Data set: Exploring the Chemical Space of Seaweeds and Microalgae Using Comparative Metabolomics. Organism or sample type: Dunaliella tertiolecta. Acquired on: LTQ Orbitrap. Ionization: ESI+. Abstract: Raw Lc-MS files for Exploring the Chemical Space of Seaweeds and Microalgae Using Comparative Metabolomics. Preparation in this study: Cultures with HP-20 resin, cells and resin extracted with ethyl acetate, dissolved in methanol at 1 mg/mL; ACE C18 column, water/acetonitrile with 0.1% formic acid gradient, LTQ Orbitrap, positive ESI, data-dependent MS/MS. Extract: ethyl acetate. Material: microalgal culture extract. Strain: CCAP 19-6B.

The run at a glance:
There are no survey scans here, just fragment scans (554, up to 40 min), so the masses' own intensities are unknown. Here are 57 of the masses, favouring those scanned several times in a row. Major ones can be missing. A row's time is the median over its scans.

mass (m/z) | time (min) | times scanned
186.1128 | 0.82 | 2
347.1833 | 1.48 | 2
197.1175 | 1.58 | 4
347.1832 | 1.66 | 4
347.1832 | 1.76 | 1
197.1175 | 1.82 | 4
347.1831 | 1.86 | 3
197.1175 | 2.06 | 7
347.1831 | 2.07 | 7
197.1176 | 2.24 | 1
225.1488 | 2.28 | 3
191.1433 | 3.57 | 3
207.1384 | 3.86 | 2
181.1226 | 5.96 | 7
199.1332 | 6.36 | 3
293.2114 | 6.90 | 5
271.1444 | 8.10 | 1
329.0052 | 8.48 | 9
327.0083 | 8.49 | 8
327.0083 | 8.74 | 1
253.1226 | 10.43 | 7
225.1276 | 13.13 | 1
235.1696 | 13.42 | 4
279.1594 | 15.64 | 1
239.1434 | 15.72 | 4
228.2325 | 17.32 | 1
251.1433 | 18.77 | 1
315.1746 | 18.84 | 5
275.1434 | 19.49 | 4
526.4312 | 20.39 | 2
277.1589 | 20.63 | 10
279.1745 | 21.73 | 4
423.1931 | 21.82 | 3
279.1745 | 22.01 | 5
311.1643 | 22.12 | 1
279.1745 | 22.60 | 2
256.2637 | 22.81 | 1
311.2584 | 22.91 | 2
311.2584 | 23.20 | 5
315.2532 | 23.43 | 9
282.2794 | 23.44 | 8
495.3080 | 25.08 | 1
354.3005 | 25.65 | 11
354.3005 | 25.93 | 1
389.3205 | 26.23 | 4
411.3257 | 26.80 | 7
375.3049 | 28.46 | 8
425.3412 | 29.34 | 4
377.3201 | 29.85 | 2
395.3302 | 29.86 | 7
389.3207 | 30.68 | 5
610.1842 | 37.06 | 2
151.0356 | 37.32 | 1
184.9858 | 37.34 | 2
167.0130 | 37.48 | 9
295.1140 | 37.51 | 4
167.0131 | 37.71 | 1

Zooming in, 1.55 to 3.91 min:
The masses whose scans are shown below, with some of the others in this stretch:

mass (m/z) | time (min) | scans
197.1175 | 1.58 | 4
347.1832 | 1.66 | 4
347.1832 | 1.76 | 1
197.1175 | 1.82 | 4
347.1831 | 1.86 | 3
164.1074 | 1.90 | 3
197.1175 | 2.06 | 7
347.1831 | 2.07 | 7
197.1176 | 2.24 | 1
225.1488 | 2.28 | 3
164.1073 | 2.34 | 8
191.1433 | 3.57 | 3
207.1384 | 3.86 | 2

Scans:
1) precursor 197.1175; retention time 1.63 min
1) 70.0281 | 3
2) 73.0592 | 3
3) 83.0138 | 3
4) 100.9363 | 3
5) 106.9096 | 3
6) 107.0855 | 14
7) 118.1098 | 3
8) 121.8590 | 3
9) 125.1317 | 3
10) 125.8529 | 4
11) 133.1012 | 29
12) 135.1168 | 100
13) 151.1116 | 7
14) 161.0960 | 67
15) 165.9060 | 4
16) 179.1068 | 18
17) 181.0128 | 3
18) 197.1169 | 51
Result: [M+H]+ of C11H16O3. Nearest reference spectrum Loliolide, CC1(C)CC(O)CC2(C)OC(=O)C=C12; the fit is partial, so an isomer is as likely.
Peak assignments: m/z 107.0855 C8H11+; m/z 133.1012 C10H13+; m/z 135.1168 C10H15+; m/z 151.1116 C10H15O+; m/z 161.0960 C11H13O+; m/z 179.1068 C11H15O2+; m/z 197.1169 precursor

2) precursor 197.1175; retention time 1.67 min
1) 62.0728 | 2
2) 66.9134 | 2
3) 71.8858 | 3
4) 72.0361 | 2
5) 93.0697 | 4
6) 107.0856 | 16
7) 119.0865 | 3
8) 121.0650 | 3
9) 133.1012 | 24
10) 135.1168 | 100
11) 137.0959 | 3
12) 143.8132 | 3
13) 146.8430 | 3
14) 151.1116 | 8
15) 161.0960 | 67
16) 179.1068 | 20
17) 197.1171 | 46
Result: [M+H]+ of C11H16O3. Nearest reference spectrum Loliolide, CC1(C)CC(O)CC2(C)OC(=O)C=C12; the fit is partial, so an isomer is as likely.
Peak assignments: m/z 93.0697 C7H9+; m/z 107.0856 C8H11+; m/z 119.0865 C9H11+; m/z 121.0650 C8H9O+; m/z 133.1012 C10H13+; m/z 135.1168 C10H15+; m/z 137.0959 C9H13O+; m/z 151.1116 C10H15O+; m/z 161.0960 C11H13O+; m/z 179.1068 C11H15O2+; m/z 197.1171 precursor

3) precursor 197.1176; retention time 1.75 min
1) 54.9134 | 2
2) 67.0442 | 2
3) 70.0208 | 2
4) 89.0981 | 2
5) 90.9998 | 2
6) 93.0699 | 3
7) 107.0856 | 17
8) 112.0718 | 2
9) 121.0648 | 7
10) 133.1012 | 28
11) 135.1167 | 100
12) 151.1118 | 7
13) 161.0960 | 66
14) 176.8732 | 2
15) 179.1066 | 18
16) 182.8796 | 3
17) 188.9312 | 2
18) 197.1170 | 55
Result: Formula C11H16O3, ion [M+H]+. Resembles Loliolide (CC1(C)CC(O)CC2(C)OC(=O)C=C12) but not peak for peak; possibly an isomer.
Peak assignments: m/z 93.0699 C7H9+; m/z 107.0856 C8H11+; m/z 121.0648 C8H9O+; m/z 133.1012 C10H13+; m/z 135.1167 C10H15+; m/z 151.1118 C10H15O+; m/z 161.0960 C11H13O+; m/z 179.1066 C11H15O2+; m/z 197.1170 precursor

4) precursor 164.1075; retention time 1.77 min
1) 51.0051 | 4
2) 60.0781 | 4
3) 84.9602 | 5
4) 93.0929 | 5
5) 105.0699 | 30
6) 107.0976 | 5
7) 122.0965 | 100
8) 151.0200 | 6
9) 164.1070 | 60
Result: Best ion formula, uncertain: C10H14NO+.
Peak assignments: m/z 105.0699 C8H9+; m/z 122.0965 C8H12N+; m/z 164.1070 precursor
Ranked candidates for C10H13NO [M+H]+: N-(2,4-Dimethylphenyl)acetamide, CC(=O)Nc1ccc(C)cc1C, p=44%; none of these, p=56%

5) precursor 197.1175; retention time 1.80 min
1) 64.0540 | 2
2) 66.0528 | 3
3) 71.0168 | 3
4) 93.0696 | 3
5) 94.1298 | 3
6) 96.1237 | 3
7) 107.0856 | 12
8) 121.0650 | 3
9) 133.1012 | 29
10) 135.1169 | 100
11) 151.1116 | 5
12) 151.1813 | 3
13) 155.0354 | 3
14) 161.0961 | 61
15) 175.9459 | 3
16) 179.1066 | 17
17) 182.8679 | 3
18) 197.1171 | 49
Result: Formula C11H16O3, ion [M+H]+. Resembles Loliolide (C1C(O)CC(C)(C)C2=CC(=O)OC12C) but not peak for peak; possibly an isomer.
Peak assignments: m/z 93.0696 C7H9+; m/z 107.0856 C8H11+; m/z 121.0650 C8H9O+; m/z 133.1012 C10H13+; m/z 135.1169 C10H15+; m/z 151.1116 C10H15O+; m/z 161.0961 C11H13O+; m/z 179.1066 C11H15O2+; m/z 197.1171 precursor

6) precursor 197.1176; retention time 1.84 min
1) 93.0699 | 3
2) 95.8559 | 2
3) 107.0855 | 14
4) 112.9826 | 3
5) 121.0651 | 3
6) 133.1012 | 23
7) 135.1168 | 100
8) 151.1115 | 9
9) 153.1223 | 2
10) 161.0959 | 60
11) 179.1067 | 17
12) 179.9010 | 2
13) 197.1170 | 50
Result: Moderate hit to Loliolide, CC1(C)CC(O)CC2(C)OC(=O)C=C12; C11H16O3 as [M+H]+. The formula is firmer than the structure.
Peak assignments: m/z 93.0699 C7H9+; m/z 107.0855 C8H11+; m/z 121.0651 C8H9O+; m/z 133.1012 C10H13+; m/z 135.1168 C10H15+; m/z 151.1115 C10H15O+; m/z 161.0959 C11H13O+; m/z 179.1067 C11H15O2+; m/z 197.1170 precursor

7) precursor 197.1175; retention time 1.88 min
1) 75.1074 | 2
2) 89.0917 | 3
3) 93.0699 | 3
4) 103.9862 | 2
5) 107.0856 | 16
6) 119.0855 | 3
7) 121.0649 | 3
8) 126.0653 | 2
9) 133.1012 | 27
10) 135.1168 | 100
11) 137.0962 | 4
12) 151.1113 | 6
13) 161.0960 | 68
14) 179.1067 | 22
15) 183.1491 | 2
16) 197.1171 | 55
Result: [M+H]+ of C11H16O3. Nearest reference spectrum Loliolide, CC1(C)CC(O)CC2(C)OC(=O)C=C12; the fit is partial, so an isomer is as likely.
Peak assignments: m/z 93.0699 C7H9+; m/z 107.0856 C8H11+; m/z 119.0855 C9H11+; m/z 121.0649 C8H9O+; m/z 133.1012 C10H13+; m/z 135.1168 C10H15+; m/z 137.0962 C9H13O+; m/z 151.1113 C10H15O+; m/z 161.0960 C11H13O+; m/z 179.1067 C11H15O2+; m/z 197.1171 precursor

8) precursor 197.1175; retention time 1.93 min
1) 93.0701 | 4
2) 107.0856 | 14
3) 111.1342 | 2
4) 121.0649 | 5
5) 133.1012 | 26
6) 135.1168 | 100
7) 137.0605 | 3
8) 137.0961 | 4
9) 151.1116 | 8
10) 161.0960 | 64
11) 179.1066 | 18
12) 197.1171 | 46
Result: C11H16O3, [M+H]+: Loliolide or an isomer (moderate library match). CC1(C)CC(O)CC2(C)OC(=O)C=C12.
Peak assignments: m/z 93.0701 C7H9+; m/z 107.0856 C8H11+; m/z 121.0649 C8H9O+; m/z 133.1012 C10H13+; m/z 135.1168 C10H15+; m/z 137.0605 C8H9O2+; m/z 137.0961 C9H13O+; m/z 151.1116 C10H15O+; m/z 161.0960 C11H13O+; m/z 179.1066 C11H15O2+; m/z 197.1171 precursor

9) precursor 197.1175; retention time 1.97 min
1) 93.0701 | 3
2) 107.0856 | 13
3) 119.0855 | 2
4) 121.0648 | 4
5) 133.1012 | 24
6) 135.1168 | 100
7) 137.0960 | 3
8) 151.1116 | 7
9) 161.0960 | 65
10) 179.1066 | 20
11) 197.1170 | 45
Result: C11H16O3, [M+H]+: Loliolide or an isomer (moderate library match). CC1(C)CC(O)CC2(C)OC(=O)C=C12.
Peak assignments: m/z 93.0701 C7H9+; m/z 107.0856 C8H11+; m/z 119.0855 C9H11+; m/z 121.0648 C8H9O+; m/z 133.1012 C10H13+; m/z 135.1168 C10H15+; m/z 137.0960 C9H13O+; m/z 151.1116 C10H15O+; m/z 161.0960 C11H13O+; m/z 179.1066 C11H15O2+; m/z 197.1170 precursor

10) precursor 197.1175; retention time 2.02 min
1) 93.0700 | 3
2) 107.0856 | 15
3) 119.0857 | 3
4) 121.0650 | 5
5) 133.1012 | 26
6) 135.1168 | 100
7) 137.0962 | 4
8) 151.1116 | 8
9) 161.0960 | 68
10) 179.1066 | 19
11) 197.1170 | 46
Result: Putatively Loliolide (C11H16O3, [M+H]+): CC1(C)CC(O)CC2(C)OC(=O)C=C12.
Peak assignments: m/z 93.0700 C7H9+; m/z 107.0856 C8H11+; m/z 119.0857 C9H11+; m/z 121.0650 C8H9O+; m/z 133.1012 C10H13+; m/z 135.1168 C10H15+; m/z 137.0962 C9H13O+; m/z 151.1116 C10H15O+; m/z 161.0960 C11H13O+; m/z 179.1066 C11H15O2+; m/z 197.1170 precursor

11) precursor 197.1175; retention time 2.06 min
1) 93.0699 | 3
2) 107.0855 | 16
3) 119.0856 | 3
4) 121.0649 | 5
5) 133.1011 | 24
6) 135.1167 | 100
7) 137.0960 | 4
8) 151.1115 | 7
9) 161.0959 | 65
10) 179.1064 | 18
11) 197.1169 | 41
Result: Loliolide, C11H16O3, [M+H]+, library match (level 2). SMILES CC1(C)CC(O)CC2(C)OC(=O)C=C12.
Peak assignments: m/z 93.0699 C7H9+; m/z 107.0855 C8H11+; m/z 119.0856 C9H11+; m/z 121.0649 C8H9O+; m/z 133.1011 C10H13+; m/z 135.1167 C10H15+; m/z 137.0960 C9H13O+; m/z 151.1115 C10H15O+; m/z 161.0959 C11H13O+; m/z 179.1064 C11H15O2+; m/z 197.1169 precursor

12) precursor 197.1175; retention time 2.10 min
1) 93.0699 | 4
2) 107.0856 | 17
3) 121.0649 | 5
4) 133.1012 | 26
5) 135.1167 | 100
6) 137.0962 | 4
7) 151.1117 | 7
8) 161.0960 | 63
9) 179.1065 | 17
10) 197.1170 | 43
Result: Loliolide, C11H16O3, [M+H]+, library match (level 2). SMILES CC1(C)CC(O)CC2(C)OC(=O)C=C12.
Peak assignments: m/z 93.0699 C7H9+; m/z 107.0856 C8H11+; m/z 121.0649 C8H9O+; m/z 133.1012 C10H13+; m/z 135.1167 C10H15+; m/z 137.0962 C9H13O+; m/z 151.1117 C10H15O+; m/z 161.0960 C11H13O+; m/z 179.1065 C11H15O2+; m/z 197.1170 precursor

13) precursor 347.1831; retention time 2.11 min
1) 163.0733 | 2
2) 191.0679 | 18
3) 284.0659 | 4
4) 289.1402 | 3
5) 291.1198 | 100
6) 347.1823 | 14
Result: Best ion formula, uncertain: C18H28NaO5+.
Peak assignments: m/z 191.0679 C9H12NaO3+; m/z 291.1198 C14H20NaO5+; m/z 347.1823 precursor

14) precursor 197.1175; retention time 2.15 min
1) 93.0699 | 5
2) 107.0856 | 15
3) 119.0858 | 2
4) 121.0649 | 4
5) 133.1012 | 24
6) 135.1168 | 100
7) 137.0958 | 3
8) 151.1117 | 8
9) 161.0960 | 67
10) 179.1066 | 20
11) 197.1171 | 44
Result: Putatively Loliolide (C11H16O3, [M+H]+): CC1(C)CC(O)CC2(C)OC(=O)C=C12.
Peak assignments: m/z 93.0699 C7H9+; m/z 107.0856 C8H11+; m/z 119.0858 C9H11+; m/z 121.0649 C8H9O+; m/z 133.1012 C10H13+; m/z 135.1168 C10H15+; m/z 137.0958 C9H13O+; m/z 151.1117 C10H15O+; m/z 161.0960 C11H13O+; m/z 179.1066 C11H15O2+; m/z 197.1171 precursor

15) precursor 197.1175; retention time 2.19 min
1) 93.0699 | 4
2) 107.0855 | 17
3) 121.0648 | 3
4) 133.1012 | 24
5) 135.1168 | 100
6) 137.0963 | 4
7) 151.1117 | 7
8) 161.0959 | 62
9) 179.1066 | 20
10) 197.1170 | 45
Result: C11H16O3, [M+H]+: Loliolide or an isomer (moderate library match). CC1(C)CC(O)CC2(C)OC(=O)C=C12.
Peak assignments: m/z 93.0699 C7H9+; m/z 107.0855 C8H11+; m/z 121.0648 C8H9O+; m/z 133.1012 C10H13+; m/z 135.1168 C10H15+; m/z 137.0963 C9H13O+; m/z 151.1117 C10H15O+; m/z 161.0959 C11H13O+; m/z 179.1066 C11H15O2+; m/z 197.1170 precursor

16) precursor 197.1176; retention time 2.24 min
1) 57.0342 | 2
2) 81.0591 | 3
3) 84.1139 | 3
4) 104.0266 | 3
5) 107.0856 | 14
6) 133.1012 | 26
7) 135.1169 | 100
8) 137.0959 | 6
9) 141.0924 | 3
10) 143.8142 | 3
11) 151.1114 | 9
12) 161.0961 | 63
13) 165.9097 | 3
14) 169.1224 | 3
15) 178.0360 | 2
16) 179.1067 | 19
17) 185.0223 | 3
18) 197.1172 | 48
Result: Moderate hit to Loliolide, CC1(C)CC(O)CC2(C)OC(=O)C=C12; C11H16O3 as [M+H]+. The formula is firmer than the structure.
Peak assignments: m/z 107.0856 C8H11+; m/z 133.1012 C10H13+; m/z 135.1169 C10H15+; m/z 137.0959 C9H13O+; m/z 151.1114 C10H15O+; m/z 161.0961 C11H13O+; m/z 169.1224 C10H17O2+; m/z 179.1067 C11H15O2+; m/z 197.1172 precursor

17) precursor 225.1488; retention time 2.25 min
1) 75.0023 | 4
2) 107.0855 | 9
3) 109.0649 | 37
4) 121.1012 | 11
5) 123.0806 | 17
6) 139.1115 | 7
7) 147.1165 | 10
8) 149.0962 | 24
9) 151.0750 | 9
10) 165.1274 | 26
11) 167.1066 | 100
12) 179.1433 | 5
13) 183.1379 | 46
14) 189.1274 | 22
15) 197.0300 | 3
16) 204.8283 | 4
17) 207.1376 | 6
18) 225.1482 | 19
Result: Ion formula C13H21O3+; adduct and structure open.
Peak assignments: m/z 107.0855 C8H11+; m/z 109.0649 C7H9O+; m/z 121.1012 C9H13+; m/z 123.0806 C8H11O+; m/z 139.1115 C9H15O+; m/z 147.1165 C11H15+; m/z 149.0962 C10H13O+; m/z 151.0750 C9H11O2+; m/z 165.1274 C11H17O+; m/z 167.1066 C10H15O2+; m/z 179.1433 C12H19O+; m/z 183.1379 C11H19O2+; m/z 189.1274 C13H17O+; m/z 207.1376 C13H19O2+; m/z 225.1482 precursor

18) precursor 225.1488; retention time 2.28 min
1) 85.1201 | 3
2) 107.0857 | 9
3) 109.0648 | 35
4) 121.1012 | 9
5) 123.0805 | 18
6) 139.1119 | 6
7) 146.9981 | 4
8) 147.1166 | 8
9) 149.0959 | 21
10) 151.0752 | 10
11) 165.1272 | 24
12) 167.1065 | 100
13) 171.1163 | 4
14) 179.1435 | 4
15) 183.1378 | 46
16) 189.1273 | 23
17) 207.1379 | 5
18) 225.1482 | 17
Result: Ion formula C13H21O3+; adduct and structure open.
Peak assignments: m/z 107.0857 C8H11+; m/z 109.0648 C7H9O+; m/z 121.1012 C9H13+; m/z 123.0805 C8H11O+; m/z 139.1119 C9H15O+; m/z 147.1166 C11H15+; m/z 149.0959 C10H13O+; m/z 151.0752 C9H11O2+; m/z 165.1272 C11H17O+; m/z 167.1065 C10H15O2+; m/z 171.1163 C13H15+; m/z 183.1378 C11H19O2+; m/z 189.1273 C13H17O+; m/z 207.1379 C13H19O2+; m/z 225.1482 precursor

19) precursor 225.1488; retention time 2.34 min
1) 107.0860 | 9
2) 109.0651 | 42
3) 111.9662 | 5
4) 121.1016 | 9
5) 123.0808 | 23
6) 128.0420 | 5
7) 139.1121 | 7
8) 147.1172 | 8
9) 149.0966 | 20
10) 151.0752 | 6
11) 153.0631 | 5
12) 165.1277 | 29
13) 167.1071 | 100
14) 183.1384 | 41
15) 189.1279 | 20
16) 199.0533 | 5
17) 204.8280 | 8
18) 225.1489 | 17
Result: C13H21O3+; most likely C13H20O3 as [M+H]+. No structure assigned.
Peak assignments: m/z 107.0860 C8H11+; m/z 109.0651 C7H9O+; m/z 121.1016 C9H13+; m/z 123.0808 C8H11O+; m/z 139.1121 C9H15O+; m/z 147.1172 C11H15+; m/z 149.0966 C10H13O+; m/z 151.0752 C9H11O2+; m/z 165.1277 C11H17O+; m/z 167.1071 C10H15O2+; m/z 183.1384 C11H19O2+; m/z 189.1279 C13H17O+; m/z 225.1489 precursor

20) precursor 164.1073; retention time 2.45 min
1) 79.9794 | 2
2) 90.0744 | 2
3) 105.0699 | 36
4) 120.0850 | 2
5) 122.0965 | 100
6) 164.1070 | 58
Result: C10H14NO+; most likely C10H13NO as [M+H]+. No structure assigned.
Peak assignments: m/z 105.0699 C8H9+; m/z 122.0965 C8H12N+; m/z 164.1070 precursor

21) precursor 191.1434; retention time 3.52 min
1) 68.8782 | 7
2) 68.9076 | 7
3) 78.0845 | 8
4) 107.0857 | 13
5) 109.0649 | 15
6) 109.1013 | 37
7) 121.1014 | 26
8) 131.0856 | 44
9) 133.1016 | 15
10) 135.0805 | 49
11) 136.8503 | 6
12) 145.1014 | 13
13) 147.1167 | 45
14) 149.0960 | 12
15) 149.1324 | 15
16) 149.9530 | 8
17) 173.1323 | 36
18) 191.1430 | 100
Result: Ion formula C13H19O+; adduct and structure open.
Peak assignments: m/z 107.0857 C8H11+; m/z 109.0649 C7H9O+; m/z 109.1013 C8H13+; m/z 121.1014 C9H13+; m/z 131.0856 C10H11+; m/z 133.1016 C10H13+; m/z 135.0805 C9H11O+; m/z 145.1014 C11H13+; m/z 147.1167 C11H15+; m/z 149.0960 C10H13O+; m/z 149.1324 C11H17+; m/z 173.1323 C13H17+; m/z 191.1430 precursor

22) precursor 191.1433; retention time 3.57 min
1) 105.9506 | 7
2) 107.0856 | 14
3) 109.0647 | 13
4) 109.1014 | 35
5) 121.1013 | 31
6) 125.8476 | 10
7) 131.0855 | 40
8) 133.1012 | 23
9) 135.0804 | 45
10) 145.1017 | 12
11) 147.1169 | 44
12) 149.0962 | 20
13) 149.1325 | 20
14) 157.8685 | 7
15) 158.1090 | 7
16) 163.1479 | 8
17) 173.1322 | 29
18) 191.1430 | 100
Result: Ion formula C13H19O+; adduct and structure open.
Peak assignments: m/z 107.0856 C8H11+; m/z 109.0647 C7H9O+; m/z 109.1014 C8H13+; m/z 121.1013 C9H13+; m/z 131.0855 C10H11+; m/z 133.1012 C10H13+; m/z 135.0804 C9H11O+; m/z 145.1017 C11H13+; m/z 147.1169 C11H15+; m/z 149.0962 C10H13O+; m/z 149.1325 C11H17+; m/z 158.1090 C12H14+•; m/z 163.1479 C12H19+; m/z 173.1322 C13H17+; m/z 191.1430 precursor

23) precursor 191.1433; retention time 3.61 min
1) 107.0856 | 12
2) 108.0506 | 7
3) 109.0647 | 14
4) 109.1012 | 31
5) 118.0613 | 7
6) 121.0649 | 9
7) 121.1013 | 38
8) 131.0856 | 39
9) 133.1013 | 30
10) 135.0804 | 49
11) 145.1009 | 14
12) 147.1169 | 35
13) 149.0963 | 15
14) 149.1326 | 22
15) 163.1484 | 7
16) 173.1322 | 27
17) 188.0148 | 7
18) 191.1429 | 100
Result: Ion formula C13H19O+; adduct and structure open.
Peak assignments: m/z 107.0856 C8H11+; m/z 109.0647 C7H9O+; m/z 109.1012 C8H13+; m/z 121.0649 C8H9O+; m/z 121.1013 C9H13+; m/z 131.0856 C10H11+; m/z 133.1013 C10H13+; m/z 135.0804 C9H11O+; m/z 145.1009 C11H13+; m/z 147.1169 C11H15+; m/z 149.0963 C10H13O+; m/z 149.1326 C11H17+; m/z 163.1484 C12H19+; m/z 173.1322 C13H17+; m/z 191.1429 precursor

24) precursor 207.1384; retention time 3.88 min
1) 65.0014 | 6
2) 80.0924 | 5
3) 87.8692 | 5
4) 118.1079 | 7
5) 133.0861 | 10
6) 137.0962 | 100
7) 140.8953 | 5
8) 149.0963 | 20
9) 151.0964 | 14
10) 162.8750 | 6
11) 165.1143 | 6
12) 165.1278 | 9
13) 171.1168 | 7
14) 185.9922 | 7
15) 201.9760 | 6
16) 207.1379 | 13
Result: Best ion formula, uncertain: C13H19O2+. A better scan would help confirm this.
Peak assignments: m/z 65.0014 C4HO+; m/z 137.0962 C9H13O+; m/z 149.0963 C10H13O+; m/z 165.1278 C11H17O+; m/z 171.1168 C13H15+; m/z 207.1379 precursor

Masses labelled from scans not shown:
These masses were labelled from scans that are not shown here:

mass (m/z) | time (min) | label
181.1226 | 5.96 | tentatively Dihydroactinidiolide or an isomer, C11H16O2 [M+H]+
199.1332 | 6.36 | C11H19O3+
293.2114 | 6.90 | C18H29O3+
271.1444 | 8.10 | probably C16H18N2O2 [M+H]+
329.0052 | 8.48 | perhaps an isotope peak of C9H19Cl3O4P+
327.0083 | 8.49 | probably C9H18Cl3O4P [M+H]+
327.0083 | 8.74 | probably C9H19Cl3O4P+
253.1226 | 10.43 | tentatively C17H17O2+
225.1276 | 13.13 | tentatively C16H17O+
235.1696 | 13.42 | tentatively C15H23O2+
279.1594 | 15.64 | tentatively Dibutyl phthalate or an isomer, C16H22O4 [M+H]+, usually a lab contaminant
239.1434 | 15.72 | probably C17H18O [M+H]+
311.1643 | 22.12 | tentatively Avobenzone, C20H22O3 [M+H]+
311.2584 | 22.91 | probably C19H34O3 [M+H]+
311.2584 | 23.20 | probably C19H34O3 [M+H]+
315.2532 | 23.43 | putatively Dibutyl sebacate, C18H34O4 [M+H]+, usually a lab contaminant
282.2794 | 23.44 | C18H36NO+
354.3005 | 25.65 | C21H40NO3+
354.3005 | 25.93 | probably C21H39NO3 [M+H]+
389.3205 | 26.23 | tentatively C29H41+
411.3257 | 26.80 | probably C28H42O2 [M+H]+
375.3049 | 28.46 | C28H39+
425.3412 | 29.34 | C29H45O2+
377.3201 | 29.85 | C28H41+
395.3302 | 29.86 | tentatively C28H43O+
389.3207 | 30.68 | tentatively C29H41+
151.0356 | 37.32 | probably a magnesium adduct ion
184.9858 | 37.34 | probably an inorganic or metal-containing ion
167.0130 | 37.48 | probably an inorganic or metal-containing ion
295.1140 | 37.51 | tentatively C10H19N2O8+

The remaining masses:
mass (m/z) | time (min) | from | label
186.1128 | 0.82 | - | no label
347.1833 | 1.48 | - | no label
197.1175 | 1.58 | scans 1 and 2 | tentatively Loliolide or an isomer, C11H16O3 [M+H]+
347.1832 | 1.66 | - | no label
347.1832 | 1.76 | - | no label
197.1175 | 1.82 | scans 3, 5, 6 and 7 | tentatively Loliolide or an isomer, C11H16O3 [M+H]+
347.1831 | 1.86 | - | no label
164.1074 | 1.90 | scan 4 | tentatively C10H14NO+
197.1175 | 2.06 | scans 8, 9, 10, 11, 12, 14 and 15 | putatively Loliolide, C11H16O3 [M+H]+
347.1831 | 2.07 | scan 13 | tentatively C18H28NaO5+
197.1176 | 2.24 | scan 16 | tentatively Loliolide or an isomer, C11H16O3 [M+H]+
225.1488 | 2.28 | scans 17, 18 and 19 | probably C13H20O3 [M+H]+
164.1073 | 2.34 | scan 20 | probably C10H13NO [M+H]+
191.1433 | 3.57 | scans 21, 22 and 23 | C13H19O+
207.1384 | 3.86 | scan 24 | tentatively C13H19O2+
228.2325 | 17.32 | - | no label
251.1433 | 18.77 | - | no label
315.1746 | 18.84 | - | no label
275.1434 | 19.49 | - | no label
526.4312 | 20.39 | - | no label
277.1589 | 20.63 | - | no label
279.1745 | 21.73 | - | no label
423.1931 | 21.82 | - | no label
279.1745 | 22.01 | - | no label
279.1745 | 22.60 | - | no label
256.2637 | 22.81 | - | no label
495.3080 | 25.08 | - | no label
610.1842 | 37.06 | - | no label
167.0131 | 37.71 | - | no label